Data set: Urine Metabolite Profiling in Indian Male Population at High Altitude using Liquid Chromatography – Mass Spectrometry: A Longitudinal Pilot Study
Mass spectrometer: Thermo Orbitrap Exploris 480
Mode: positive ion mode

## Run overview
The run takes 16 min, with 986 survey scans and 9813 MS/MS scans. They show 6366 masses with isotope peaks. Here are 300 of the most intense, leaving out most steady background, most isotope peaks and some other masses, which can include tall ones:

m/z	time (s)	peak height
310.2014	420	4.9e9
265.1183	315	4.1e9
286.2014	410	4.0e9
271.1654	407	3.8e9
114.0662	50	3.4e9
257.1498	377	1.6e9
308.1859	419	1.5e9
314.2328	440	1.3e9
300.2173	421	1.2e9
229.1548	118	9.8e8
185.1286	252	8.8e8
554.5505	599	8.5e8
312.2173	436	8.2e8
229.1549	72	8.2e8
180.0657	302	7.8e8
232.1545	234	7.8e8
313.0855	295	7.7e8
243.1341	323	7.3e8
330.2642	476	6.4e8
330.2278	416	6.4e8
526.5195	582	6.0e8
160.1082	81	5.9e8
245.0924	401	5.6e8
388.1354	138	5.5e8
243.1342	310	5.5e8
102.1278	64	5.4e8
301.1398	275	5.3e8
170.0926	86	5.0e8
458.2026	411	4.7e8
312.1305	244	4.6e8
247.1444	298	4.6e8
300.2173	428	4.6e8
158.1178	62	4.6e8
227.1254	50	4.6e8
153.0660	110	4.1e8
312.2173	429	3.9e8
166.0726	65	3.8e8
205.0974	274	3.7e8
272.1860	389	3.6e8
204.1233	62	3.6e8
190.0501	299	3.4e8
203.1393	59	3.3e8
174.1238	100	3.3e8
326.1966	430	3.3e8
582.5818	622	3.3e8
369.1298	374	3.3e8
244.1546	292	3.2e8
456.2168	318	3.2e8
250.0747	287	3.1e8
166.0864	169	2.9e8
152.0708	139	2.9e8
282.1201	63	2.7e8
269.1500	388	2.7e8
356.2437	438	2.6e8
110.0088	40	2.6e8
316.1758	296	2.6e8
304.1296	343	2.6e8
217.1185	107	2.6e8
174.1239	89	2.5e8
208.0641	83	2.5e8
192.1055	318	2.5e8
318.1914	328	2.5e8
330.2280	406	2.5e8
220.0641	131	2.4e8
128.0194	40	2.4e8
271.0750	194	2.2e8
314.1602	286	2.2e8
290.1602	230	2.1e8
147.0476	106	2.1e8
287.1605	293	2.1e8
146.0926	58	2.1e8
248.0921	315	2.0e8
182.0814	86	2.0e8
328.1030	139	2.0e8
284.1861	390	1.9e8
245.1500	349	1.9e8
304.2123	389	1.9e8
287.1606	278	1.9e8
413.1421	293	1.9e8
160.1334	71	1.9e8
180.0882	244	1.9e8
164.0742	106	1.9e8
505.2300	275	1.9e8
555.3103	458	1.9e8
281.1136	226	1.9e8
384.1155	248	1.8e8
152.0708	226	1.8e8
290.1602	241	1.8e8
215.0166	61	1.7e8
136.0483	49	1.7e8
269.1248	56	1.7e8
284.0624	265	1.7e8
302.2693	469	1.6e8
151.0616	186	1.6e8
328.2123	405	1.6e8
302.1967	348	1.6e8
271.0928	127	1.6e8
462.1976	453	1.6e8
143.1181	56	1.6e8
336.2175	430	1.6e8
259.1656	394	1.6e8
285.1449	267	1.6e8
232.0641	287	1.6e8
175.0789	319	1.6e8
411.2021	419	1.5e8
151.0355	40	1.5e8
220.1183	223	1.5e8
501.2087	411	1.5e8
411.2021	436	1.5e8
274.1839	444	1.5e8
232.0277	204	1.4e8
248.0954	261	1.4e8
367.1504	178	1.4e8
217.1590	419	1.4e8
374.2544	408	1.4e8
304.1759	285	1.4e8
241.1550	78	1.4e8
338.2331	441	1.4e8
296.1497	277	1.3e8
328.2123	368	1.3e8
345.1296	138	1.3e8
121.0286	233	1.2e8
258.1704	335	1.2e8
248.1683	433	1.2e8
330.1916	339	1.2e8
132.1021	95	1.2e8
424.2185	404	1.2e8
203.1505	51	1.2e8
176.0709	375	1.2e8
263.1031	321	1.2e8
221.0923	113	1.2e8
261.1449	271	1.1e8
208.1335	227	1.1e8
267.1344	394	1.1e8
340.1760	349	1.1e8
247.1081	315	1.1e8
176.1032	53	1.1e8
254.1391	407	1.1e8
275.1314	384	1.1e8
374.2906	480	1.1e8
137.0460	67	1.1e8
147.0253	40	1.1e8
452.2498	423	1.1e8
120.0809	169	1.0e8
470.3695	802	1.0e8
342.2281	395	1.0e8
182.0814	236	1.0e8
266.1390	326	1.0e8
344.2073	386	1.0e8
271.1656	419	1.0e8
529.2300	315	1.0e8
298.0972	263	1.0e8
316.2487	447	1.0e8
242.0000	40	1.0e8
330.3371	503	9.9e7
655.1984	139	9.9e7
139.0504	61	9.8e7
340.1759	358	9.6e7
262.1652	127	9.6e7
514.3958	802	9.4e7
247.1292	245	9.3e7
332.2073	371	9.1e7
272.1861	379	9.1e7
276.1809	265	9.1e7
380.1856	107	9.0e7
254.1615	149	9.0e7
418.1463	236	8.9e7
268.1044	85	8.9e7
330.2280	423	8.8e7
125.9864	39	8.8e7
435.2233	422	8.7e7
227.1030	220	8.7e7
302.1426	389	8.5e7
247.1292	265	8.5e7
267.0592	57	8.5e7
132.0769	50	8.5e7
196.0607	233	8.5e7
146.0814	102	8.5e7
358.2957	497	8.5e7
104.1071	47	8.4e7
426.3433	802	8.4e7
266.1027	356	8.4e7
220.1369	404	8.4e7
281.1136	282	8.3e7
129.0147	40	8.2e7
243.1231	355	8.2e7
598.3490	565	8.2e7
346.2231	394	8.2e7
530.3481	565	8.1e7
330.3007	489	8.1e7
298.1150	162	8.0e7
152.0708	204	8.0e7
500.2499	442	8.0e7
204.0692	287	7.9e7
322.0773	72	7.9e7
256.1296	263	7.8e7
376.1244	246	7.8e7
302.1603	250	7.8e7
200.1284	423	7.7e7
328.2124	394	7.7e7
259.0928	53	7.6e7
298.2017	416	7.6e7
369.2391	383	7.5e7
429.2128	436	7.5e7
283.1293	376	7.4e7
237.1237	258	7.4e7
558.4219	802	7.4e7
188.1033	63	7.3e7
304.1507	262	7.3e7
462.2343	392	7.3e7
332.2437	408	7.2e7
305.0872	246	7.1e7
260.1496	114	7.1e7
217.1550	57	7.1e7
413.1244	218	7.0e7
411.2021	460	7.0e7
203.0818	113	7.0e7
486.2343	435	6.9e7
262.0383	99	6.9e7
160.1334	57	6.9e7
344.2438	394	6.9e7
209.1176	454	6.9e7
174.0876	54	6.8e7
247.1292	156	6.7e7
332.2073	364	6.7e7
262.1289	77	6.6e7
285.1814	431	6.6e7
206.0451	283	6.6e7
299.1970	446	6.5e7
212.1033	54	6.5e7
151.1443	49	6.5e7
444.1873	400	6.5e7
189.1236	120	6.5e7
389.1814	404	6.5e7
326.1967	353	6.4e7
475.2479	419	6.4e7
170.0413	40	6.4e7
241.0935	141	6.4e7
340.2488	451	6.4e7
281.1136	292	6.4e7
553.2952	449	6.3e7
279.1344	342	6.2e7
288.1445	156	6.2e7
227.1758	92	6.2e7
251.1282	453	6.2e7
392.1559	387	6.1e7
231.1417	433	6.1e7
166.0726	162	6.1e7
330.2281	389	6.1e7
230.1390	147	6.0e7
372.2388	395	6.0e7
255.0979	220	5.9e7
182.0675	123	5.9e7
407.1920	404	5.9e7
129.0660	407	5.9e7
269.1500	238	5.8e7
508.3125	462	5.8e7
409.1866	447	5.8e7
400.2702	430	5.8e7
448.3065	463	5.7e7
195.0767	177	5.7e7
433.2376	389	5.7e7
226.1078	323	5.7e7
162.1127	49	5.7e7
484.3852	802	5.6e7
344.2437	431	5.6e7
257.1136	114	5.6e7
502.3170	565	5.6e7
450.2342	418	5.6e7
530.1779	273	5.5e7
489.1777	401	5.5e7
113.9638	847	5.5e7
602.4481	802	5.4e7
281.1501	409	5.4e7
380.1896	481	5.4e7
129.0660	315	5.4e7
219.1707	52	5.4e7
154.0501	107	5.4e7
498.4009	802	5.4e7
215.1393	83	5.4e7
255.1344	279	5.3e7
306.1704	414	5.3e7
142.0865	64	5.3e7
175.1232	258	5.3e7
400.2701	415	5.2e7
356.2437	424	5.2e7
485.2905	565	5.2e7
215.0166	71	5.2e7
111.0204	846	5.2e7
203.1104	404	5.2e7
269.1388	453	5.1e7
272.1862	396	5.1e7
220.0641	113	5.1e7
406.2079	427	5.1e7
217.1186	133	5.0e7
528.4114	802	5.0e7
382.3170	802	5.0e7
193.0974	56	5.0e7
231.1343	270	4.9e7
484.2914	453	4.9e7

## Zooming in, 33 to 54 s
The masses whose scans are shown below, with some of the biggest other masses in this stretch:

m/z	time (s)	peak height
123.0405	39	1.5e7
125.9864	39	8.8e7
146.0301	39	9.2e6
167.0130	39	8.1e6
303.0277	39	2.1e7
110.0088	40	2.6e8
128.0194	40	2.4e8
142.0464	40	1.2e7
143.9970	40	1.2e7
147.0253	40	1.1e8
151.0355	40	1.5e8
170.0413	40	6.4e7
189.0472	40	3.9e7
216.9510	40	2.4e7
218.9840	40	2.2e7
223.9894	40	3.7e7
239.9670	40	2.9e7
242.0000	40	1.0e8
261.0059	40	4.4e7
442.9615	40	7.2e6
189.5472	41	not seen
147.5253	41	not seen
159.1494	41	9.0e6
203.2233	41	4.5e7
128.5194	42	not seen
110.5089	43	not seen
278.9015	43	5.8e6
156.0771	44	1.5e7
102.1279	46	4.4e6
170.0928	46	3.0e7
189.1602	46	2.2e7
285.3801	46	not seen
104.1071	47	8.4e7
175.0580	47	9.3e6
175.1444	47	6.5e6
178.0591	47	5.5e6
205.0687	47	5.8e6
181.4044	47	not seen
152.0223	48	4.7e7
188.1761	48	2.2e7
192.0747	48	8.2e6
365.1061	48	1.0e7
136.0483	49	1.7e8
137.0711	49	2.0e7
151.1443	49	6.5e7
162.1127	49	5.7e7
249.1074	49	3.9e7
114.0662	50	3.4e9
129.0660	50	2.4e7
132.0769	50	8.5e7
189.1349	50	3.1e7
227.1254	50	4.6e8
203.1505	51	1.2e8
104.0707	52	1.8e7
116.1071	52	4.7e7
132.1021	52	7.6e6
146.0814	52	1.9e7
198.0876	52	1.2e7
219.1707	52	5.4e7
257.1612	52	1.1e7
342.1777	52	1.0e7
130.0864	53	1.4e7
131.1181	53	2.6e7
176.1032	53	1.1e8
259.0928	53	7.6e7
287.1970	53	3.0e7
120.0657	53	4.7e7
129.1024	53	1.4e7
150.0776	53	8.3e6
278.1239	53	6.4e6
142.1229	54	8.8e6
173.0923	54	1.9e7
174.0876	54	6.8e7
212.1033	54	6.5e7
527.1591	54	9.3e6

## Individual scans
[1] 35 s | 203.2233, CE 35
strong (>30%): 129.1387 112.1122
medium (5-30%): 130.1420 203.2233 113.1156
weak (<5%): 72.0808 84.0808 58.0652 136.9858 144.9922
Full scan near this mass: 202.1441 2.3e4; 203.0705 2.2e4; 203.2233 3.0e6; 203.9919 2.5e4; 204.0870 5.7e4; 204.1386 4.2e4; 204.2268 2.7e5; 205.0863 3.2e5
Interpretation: Level 2: Spermine | C10H26N4 | [M+H]+ | NCCCNCCCCNCCCN.
Peak assignments:
  m/z 58.0652 C3H8N+
  m/z 72.0808 C4H10N+
  m/z 84.0808 C5H10N+
  m/z 129.1387 C7H17N2+ from *CCCCNCCCN
  m/z 203.2233 precursor

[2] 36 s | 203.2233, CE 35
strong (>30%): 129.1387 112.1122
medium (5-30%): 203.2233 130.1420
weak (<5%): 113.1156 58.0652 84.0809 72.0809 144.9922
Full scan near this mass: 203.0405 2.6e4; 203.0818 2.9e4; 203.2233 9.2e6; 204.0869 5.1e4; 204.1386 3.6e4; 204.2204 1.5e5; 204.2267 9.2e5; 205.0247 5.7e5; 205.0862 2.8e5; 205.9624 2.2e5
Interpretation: Spermine, C10H26N4, [M+H]+, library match (level 2). SMILES NCCCNCCCCNCCCN.
Peak assignments:
  m/z 58.0652 C3H8N+
  m/z 72.0809 C4H10N+
  m/z 84.0809 C5H10N+
  m/z 129.1387 C7H17N2+ from *CCCCNCCCN
  m/z 203.2233 precursor

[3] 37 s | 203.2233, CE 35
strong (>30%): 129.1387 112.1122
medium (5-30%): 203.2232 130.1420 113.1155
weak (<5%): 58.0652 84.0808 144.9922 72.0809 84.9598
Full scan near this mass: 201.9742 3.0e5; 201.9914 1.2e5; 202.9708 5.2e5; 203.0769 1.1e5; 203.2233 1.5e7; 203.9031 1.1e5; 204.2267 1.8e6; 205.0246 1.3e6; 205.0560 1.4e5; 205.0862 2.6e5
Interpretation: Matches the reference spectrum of Spermine. Formula C10H26N4, ion [M+H]+, structure NCCCNCCCCNCCCN.
Peak assignments:
  m/z 58.0652 C3H8N+
  m/z 72.0809 C4H10N+
  m/z 84.0808 C5H10N+
  m/z 129.1387 C7H17N2+ from *CCCCNCCCN
  m/z 203.2232 precursor

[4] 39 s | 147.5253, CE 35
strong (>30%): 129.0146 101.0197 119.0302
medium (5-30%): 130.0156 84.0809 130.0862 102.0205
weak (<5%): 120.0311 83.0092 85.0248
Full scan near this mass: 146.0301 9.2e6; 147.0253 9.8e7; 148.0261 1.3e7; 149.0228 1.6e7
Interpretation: Unassigned.

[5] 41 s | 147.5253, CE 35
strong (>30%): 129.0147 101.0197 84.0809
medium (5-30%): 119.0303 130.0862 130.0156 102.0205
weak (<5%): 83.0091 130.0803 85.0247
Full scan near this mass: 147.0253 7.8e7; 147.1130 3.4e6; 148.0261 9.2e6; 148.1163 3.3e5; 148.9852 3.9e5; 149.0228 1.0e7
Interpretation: No annotation.

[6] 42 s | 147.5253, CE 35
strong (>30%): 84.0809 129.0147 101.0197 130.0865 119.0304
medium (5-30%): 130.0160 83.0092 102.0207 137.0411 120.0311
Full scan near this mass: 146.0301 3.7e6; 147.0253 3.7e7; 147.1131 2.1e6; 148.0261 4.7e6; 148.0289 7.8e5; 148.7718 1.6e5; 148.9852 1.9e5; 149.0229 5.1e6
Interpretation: Unknown.

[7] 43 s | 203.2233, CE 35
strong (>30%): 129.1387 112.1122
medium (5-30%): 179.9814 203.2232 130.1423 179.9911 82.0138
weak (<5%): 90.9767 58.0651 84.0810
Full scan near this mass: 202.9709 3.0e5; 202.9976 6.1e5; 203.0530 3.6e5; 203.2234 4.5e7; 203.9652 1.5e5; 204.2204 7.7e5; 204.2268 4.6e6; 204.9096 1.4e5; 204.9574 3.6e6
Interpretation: [M+H]+ of Spermine (C10H26N4); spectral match. NCCCNCCCCNCCCN.
Peak assignments:
  m/z 58.0651 C3H8N+
  m/z 84.0810 C5H10N+
  m/z 129.1387 C7H17N2+ from *CCCCNCCCN
  m/z 203.2232 precursor

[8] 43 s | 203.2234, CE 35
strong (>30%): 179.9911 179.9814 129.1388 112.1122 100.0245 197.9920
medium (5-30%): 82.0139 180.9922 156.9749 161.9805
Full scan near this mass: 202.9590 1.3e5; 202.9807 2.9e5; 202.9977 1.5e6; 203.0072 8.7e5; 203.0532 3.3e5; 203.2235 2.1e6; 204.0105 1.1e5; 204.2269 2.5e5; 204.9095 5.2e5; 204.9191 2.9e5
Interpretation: Composition C10H27N4+; not identified further. Much of the strong signal is not assigned to this ion. The spectrum may be mixed.

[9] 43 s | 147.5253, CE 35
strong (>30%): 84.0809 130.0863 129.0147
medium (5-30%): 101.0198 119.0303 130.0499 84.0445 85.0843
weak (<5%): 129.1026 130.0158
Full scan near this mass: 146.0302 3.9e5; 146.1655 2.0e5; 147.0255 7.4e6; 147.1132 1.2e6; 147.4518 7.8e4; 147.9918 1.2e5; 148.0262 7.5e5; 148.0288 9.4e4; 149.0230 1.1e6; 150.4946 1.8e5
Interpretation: Not annotated.

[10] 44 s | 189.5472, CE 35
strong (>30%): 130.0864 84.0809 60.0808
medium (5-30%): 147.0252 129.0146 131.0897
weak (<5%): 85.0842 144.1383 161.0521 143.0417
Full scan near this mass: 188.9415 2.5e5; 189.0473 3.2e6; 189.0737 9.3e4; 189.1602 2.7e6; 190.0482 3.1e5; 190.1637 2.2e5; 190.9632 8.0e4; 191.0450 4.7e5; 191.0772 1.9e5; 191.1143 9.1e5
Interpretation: Not annotated.

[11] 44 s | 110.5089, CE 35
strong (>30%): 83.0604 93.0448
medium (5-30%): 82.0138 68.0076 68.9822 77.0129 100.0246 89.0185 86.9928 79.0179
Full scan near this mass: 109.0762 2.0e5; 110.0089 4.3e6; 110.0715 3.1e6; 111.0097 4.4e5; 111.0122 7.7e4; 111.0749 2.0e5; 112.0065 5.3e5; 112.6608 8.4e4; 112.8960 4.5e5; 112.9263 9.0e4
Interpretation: No annotation.

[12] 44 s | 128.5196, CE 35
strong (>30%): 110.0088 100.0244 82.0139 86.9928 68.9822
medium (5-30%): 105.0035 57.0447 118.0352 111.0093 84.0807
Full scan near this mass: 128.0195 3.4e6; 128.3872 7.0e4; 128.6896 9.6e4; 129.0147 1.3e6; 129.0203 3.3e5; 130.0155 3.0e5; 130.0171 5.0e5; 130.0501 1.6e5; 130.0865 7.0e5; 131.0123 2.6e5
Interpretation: Not annotated.

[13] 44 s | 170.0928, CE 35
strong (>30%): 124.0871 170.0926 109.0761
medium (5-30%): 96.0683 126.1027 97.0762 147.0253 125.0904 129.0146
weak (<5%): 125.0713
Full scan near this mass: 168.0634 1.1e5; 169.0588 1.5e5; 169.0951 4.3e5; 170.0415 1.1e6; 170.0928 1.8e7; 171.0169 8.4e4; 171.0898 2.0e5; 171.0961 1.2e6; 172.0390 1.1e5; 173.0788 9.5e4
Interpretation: 3-methylhistidine, C7H11N3O2, [M+H]+, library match (level 2). SMILES Cn1cncc1CC(N)C(=O)O The isomer 1-Methyl-L-histidine (Cn1cnc(CC(N)C(=O)O)c1) fits about as well.
Peak assignments:
  m/z 97.0762 C5H9N2+ (C2H3NO2 lost)
  m/z 109.0761 C6H9N2+ (CH3NO2 lost)
  m/z 124.0871 C6H10N3+ (CH2O2 lost)
  m/z 125.0713 C6H9N2O+ (CH3NO lost)
  m/z 126.1027 C6H12N3+ (CO2 lost)
  m/z 170.0926 precursor

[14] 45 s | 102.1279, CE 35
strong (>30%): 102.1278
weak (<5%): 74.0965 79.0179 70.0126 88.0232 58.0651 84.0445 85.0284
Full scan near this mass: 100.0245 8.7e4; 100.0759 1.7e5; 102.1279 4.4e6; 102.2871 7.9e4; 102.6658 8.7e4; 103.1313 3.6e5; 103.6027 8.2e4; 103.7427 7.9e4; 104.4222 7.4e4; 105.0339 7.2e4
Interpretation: Ion C6H16N+, likely [M+H]+ of C6H15N; structure open.

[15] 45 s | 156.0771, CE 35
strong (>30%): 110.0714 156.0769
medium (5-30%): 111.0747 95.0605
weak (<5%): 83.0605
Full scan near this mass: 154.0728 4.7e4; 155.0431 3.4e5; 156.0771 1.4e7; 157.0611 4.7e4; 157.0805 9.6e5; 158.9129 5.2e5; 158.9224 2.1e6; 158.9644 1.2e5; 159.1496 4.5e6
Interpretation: C6H9N3O2, seen as [M+H]+; assigned to histidine, NC(Cc1c[nH]cn1)C(=O)O. Confidence 0.91.
Peak assignments:
  m/z 95.0605 C5H7N2+ (CH3NO2 lost)
  m/z 110.0714 C5H8N3+ histidine immonium
  m/z 156.0769 precursor
Possible structures for C6H9N3O2 [M+H]+ (probability):
  histidine, NC(Cc1c[nH]cn1)C(=O)O (91%)
  something else (9%)

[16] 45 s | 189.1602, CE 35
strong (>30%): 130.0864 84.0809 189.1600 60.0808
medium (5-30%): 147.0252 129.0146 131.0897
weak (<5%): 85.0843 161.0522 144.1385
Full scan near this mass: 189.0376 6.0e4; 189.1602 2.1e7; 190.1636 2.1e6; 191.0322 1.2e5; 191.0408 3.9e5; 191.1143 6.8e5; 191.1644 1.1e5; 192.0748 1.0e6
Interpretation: Neutral formula C9H20N2O2 ([M+H]+); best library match Nepsilon,nepsilon,nepsilon-trimethyllysine, SMILES C(CCC(N)C(=O)[O-])C[N+](C)(C)C.
Peak assignments:
  m/z 60.0808 C3H10N+ protonated trimethylamine
  m/z 84.0809 C5H10N+
  m/z 130.0864 C6H12NO2+ (C3H9N lost)
  m/z 144.1385 C8H18NO+ (CH3NO lost)
  m/z 189.1600 precursor

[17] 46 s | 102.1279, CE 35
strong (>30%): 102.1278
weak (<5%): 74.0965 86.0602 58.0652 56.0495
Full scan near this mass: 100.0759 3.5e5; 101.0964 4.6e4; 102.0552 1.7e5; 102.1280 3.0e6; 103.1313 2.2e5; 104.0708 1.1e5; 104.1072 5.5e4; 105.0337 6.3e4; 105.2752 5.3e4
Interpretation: Ion C6H16N+, likely [M+H]+ of C6H15N; structure open. Confidence 0.80. Likely class: Organonitrogen compounds.
Peak assignments:
  m/z 58.0652 C3H8N+ (C3H8 lost)
  m/z 74.0965 C4H12N+ (C2H4 lost)
  m/z 102.1278 precursor
Possible structures for C6H15N [M+H]+ (probability):
  Triethylamine, CCN(CC)CC (41%)
  hexylamine, CCCCCCN (15%)
  methanidyl(pentan-2-yl)azanium, [CH2-][NH2+]C(C)CCC (6%)
  something else (38%)

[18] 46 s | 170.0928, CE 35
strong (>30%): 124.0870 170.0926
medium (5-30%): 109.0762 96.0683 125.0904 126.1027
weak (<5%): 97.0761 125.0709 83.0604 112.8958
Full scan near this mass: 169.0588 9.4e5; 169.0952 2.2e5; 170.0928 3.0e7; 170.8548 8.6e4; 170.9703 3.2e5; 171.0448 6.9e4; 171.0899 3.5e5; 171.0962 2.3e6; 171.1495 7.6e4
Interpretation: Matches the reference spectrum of 1-Methyl-L-histidine. Formula C7H11N3O2, ion [M+H]+, structure O=C(O)C(N)Cc1cn(C)cn1. Alternative with the same formula: 3-methylhistidine (Cn1cncc1CC(N)C(=O)O).
Peak assignments:
  m/z 83.0604 C4H7N2+ (C3H5NO2 lost)
  m/z 97.0761 C5H9N2+ (C2H3NO2 lost)
  m/z 109.0762 C6H9N2+ (CH3NO2 lost)
  m/z 124.0870 C6H10N3+ (CH2O2 lost)
  m/z 125.0709 C6H9N2O+ (CH3NO lost)
  m/z 170.0926 precursor

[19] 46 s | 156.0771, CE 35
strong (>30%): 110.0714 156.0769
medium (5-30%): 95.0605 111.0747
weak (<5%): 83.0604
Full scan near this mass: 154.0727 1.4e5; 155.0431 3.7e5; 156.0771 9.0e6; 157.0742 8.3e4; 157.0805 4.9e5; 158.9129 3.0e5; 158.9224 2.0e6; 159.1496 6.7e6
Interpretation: C6H9N3O2, seen as [M+H]+; assigned to histidine, NC(Cc1c[nH]cn1)C(=O)O. Confidence 0.91.
Peak assignments:
  m/z 95.0605 C5H7N2+ (CH3NO2 lost)
  m/z 110.0714 C5H8N3+ histidine immonium
  m/z 156.0769 precursor
Possible structures for C6H9N3O2 [M+H]+ (probability):
  histidine, NC(Cc1c[nH]cn1)C(=O)O (91%)
  something else (9%)

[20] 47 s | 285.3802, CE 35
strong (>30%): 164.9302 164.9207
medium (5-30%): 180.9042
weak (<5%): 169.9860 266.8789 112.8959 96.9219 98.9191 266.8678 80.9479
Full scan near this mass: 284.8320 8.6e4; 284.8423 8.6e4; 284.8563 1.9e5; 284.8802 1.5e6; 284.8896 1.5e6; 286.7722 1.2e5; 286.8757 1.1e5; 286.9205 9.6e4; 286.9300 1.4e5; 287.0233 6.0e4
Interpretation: Likely inorganic or metal-containing ion. Confidence 0.80.

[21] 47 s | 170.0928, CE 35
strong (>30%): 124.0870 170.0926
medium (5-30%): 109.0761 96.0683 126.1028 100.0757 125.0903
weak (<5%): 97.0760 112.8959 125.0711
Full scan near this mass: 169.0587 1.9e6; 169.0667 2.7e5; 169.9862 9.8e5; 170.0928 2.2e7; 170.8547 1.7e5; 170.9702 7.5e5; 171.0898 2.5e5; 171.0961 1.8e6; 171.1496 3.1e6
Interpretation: [M+H]+ of 1-Methyl-L-histidine (C7H11N3O2); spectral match. Cn1cnc(CC(N)C(=O)O)c1 Ambiguous: 3-methylhistidine (Cn1cncc1CC(N)C(=O)O) fits too.
Peak assignments:
  m/z 97.0760 C5H9N2+ (C2H3NO2 lost)
  m/z 109.0761 C6H9N2+ (CH3NO2 lost)
  m/z 124.0870 C6H10N3+ (CH2O2 lost)
  m/z 125.0711 C6H9N2O+ (CH3NO lost)
  m/z 170.0926 precursor

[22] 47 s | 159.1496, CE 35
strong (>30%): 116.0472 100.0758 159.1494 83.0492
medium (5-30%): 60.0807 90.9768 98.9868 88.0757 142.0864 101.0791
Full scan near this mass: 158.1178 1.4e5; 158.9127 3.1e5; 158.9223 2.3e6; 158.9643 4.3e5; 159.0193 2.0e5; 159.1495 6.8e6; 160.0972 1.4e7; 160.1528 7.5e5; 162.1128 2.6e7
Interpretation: Best ion formula, uncertain: C8H19N2O+. The call may need more than this one scan. Confidence 0.84.
Peak assignments:
  m/z 60.0807 C3H10N+ (C5H9NO lost)
  m/z 83.0492 C5H7O+
  m/z 88.0757 C4H10NO+ (C4H9N lost)
  m/z 100.0758 C5H10NO+ (C3H9N lost)
  m/z 159.1494 precursor
Possible structures for C8H19N2O [M]+ (probability):
  (5-amino-5-oxopentyl)-trimethylazanium, C[N+](C)(C)CCCCC(N)=O (12%)
  CC(CC(N)=O)C[N+](C)(C)C (in silico) (11%)
  (5-amino-5-oxopentan-2-yl)-trimethylazanium, CC(CCC(N)=O)[N+](C)(C)C (6%)
  something else (71%)

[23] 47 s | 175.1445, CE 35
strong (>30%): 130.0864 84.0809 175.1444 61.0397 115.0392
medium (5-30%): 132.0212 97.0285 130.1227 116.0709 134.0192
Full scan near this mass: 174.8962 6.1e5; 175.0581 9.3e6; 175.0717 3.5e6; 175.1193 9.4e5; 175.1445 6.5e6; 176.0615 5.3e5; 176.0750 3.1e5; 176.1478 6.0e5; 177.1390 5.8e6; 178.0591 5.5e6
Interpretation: Ion C8H19N2O2+, likely [M+H]+ of C8H18N2O2; structure open. Confidence 0.78. The spectrum may be mixed.
Peak assignments:
  m/z 84.0809 C5H10N+ (C3H9NO2 lost)
  m/z 116.0709 C5H10NO2+ (C3H9N lost)
  m/z 130.0864 C6H12NO2+ (C2H7N lost)
  m/z 130.1227 C7H16NO+ (CH3NO lost)
  m/z 175.1444 precursor

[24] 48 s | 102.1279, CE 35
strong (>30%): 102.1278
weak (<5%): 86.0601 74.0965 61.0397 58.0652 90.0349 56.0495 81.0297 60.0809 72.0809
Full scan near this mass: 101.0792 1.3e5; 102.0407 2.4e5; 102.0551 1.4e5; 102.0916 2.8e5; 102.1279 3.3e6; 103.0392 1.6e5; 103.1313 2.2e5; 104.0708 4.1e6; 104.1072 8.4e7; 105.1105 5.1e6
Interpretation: Ion C6H16N+, likely [M+H]+ of C6H15N; structure open.

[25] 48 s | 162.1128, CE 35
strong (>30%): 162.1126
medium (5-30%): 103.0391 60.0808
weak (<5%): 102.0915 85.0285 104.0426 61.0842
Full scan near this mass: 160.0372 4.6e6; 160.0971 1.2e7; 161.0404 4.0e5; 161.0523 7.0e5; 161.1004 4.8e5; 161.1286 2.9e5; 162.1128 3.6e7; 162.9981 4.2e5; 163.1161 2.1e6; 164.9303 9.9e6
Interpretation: Composition C7H16NO3+; not identified further. Confidence 1.00.
Peak assignments:
  m/z 60.0808 C3H10N+
  m/z 85.0285 C4H5O2+
  m/z 102.0915 C5H12NO+ (C2H4O2 lost)
  m/z 103.0391 C4H7O3+ (C3H9N lost)
  m/z 162.1126 precursor

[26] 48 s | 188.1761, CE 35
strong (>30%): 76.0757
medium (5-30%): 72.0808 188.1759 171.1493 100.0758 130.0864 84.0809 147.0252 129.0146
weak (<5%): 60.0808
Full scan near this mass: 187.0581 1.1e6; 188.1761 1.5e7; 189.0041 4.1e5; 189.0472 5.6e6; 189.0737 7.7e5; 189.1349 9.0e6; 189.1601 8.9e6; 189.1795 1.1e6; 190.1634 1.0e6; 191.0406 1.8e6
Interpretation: Composition C9H22N3O+; not identified further. Confidence 1.00.
Peak assignments:
  m/z 60.0808 C3H10N+
  m/z 72.0808 C4H10N+
  m/z 76.0757 C3H10NO+
  m/z 84.0809 C5H10N+
  m/z 100.0758 C5H10NO+ (C4H12N2 lost)
  m/z 171.1493 C9H19N2O+ (NH3 lost)
  m/z 188.1759 precursor
Possible structures for C9H21N3O [M+H]+ (probability):
  N1-Acetylspermidine, CC(=O)NCCCNCCCCN (27%)
  N8-Acetylspermidine, CC(=O)NCCCCNCCCN (4%)
  something else (69%)

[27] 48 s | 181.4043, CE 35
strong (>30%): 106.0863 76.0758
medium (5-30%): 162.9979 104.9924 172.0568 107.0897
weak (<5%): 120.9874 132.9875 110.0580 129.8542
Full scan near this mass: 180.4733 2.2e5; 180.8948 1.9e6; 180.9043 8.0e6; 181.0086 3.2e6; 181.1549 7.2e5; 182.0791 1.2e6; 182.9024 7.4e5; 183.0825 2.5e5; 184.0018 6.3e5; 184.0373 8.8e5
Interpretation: Unassigned.

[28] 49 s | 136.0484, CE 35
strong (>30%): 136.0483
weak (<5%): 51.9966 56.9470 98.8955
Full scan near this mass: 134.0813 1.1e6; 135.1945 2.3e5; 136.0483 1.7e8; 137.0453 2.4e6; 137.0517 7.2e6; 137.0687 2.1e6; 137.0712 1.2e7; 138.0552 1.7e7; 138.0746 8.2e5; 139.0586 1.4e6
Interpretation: Composition C4H7N3NaO+; not identified further. This ion alone may not settle the call.

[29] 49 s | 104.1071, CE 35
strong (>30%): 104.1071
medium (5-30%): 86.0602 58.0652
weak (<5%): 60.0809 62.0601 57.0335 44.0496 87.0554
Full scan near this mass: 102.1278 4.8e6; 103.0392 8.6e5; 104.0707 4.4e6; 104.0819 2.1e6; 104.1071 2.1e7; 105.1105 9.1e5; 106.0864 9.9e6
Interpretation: Composition C5H14NO+; not identified further. Confidence 1.00.
Peak assignments:
  m/z 44.0496 C2H6N+ (C3H8O lost)
  m/z 57.0335 C3H5O+
  m/z 58.0652 C3H8N+ (C2H6O lost)
  m/z 60.0809 C3H10N+ (C2H4O lost)
  m/z 62.0601 C2H8NO+ (C3H6 lost)
  m/z 104.1071 precursor

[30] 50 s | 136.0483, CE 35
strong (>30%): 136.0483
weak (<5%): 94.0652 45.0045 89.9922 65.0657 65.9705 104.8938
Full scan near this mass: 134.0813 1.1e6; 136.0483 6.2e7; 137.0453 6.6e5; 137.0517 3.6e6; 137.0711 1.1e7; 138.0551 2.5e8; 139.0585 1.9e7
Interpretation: Composition C4H7N3NaO+; not identified further. This ion alone may not settle the call.

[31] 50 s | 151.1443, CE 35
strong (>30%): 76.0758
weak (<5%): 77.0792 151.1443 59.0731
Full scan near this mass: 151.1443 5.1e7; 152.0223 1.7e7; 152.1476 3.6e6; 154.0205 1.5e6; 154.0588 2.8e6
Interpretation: Composition C6H19N2O2+; not identified further. Confidence 1.00.
Peak assignments:
  m/z 76.0758 C3H10NO+ (C3H9NO lost)
  m/z 151.1443 precursor

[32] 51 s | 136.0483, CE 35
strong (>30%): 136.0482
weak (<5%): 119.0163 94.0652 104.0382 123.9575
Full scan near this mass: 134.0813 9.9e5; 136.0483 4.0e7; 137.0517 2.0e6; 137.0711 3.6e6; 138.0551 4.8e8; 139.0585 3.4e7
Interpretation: Composition C4H7N3NaO+; not identified further. This ion alone may not settle the call.

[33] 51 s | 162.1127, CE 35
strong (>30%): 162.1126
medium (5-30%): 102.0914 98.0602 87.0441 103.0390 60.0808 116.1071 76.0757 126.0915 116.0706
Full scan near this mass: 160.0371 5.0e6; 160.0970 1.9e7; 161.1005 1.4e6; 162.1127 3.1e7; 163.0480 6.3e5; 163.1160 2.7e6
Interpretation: Composition C7H16NO3+; not identified further. Confidence 1.00.
Peak assignments:
  m/z 60.0808 C3H10N+
  m/z 76.0757 C3H10NO+ (C4H6O2 lost)
  m/z 87.0441 C4H7O2+ (C3H9NO lost)
  m/z 98.0602 C5H8NO+
  m/z 102.0914 C5H12NO+ (C2H4O2 lost)
  m/z 103.0390 C4H7O3+ (C3H9N lost)
  m/z 116.0706 C5H10NO2+ (C2H6O lost)
  m/z 116.1071 C6H14NO+ (CH2O2 lost)
  m/z 126.0915 C7H12NO+ (2 H2O lost)
  m/z 162.1126 precursor

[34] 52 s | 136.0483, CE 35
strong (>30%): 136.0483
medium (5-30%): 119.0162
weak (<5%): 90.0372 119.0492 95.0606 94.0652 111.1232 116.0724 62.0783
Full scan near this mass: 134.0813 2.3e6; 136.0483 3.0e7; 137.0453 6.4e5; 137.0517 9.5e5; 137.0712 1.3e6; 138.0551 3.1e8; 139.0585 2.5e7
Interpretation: Composition C4H7N3NaO+; not identified further. This ion alone may not settle the call.

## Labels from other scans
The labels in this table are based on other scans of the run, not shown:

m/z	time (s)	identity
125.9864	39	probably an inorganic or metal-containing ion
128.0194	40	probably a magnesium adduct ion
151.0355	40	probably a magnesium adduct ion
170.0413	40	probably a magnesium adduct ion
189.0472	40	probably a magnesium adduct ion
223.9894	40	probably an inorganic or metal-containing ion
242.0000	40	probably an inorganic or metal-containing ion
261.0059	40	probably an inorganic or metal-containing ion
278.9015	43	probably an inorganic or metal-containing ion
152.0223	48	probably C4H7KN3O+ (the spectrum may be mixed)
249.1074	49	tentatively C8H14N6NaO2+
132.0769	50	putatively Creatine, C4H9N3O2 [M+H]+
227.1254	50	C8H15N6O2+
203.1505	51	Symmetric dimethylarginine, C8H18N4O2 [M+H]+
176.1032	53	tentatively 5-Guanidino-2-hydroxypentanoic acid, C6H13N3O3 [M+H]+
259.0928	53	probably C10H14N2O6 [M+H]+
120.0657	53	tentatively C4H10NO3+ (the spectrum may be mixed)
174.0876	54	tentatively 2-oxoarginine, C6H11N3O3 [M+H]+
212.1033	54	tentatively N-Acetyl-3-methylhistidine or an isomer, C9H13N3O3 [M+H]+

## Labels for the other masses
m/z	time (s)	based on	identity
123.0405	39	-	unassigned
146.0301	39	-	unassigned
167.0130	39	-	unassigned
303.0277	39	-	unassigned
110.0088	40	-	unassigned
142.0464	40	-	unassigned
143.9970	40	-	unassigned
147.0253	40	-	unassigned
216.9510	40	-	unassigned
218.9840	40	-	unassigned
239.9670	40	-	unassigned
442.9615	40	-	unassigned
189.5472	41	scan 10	unassigned
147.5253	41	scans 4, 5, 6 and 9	unassigned
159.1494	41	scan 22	tentatively C8H19N2O+
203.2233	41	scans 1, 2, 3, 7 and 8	putatively Spermine, C10H26N4 [M+H]+
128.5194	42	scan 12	unassigned
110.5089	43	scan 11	unassigned
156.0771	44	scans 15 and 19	histidine, C6H9N3O2 [M+H]+
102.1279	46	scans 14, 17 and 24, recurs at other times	probably C6H15N [M+H]+ (perhaps background, or a peak's tail)
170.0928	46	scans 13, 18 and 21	putatively 3-methylhistidine or an isomer, C7H11N3O2 [M+H]+
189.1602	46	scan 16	putatively Nepsilon,nepsilon,nepsilon-trimethyllysine, C9H20N2O2 [M+H]+
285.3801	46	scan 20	probably an inorganic or metal-containing ion (not in the survey scan, so doubtful)
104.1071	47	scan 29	C5H14NO+
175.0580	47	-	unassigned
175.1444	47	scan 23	probably C8H18N2O2 [M+H]+ (the spectrum may be mixed)
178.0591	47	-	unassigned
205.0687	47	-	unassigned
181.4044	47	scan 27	unassigned
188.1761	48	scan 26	C9H22N3O+
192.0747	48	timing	probably [M+Na]+ of the molecule that gives 170.0928 (putatively 3-methylhistidine or an isomer)
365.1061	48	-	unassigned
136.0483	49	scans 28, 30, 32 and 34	probably C4H7N3NaO+
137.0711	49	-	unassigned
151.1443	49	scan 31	C6H19N2O2+
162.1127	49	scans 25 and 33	C7H16NO3+
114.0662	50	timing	probably [M+H-H2O]+ of the molecule that gives 132.0769 (putatively Creatine)
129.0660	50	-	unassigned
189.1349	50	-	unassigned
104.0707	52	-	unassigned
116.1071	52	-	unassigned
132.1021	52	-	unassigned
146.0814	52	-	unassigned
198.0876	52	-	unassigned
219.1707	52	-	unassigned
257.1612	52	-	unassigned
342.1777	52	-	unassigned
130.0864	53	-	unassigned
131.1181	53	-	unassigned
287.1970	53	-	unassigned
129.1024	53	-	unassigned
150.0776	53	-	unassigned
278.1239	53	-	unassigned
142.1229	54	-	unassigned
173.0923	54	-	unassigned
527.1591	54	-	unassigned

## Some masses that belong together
- At 46 s, 2 masses probably come from one molecule, putatively 3-methylhistidine or an isomer (C7H11N3O2): 170.0928 [M+H]+ and 192.0747 [M+Na]+.
- At 50 s, 2 masses probably come from one molecule, putatively Creatine (C4H9N3O2): 132.0769 [M+H]+ and 114.0662 [M+H-H2O]+.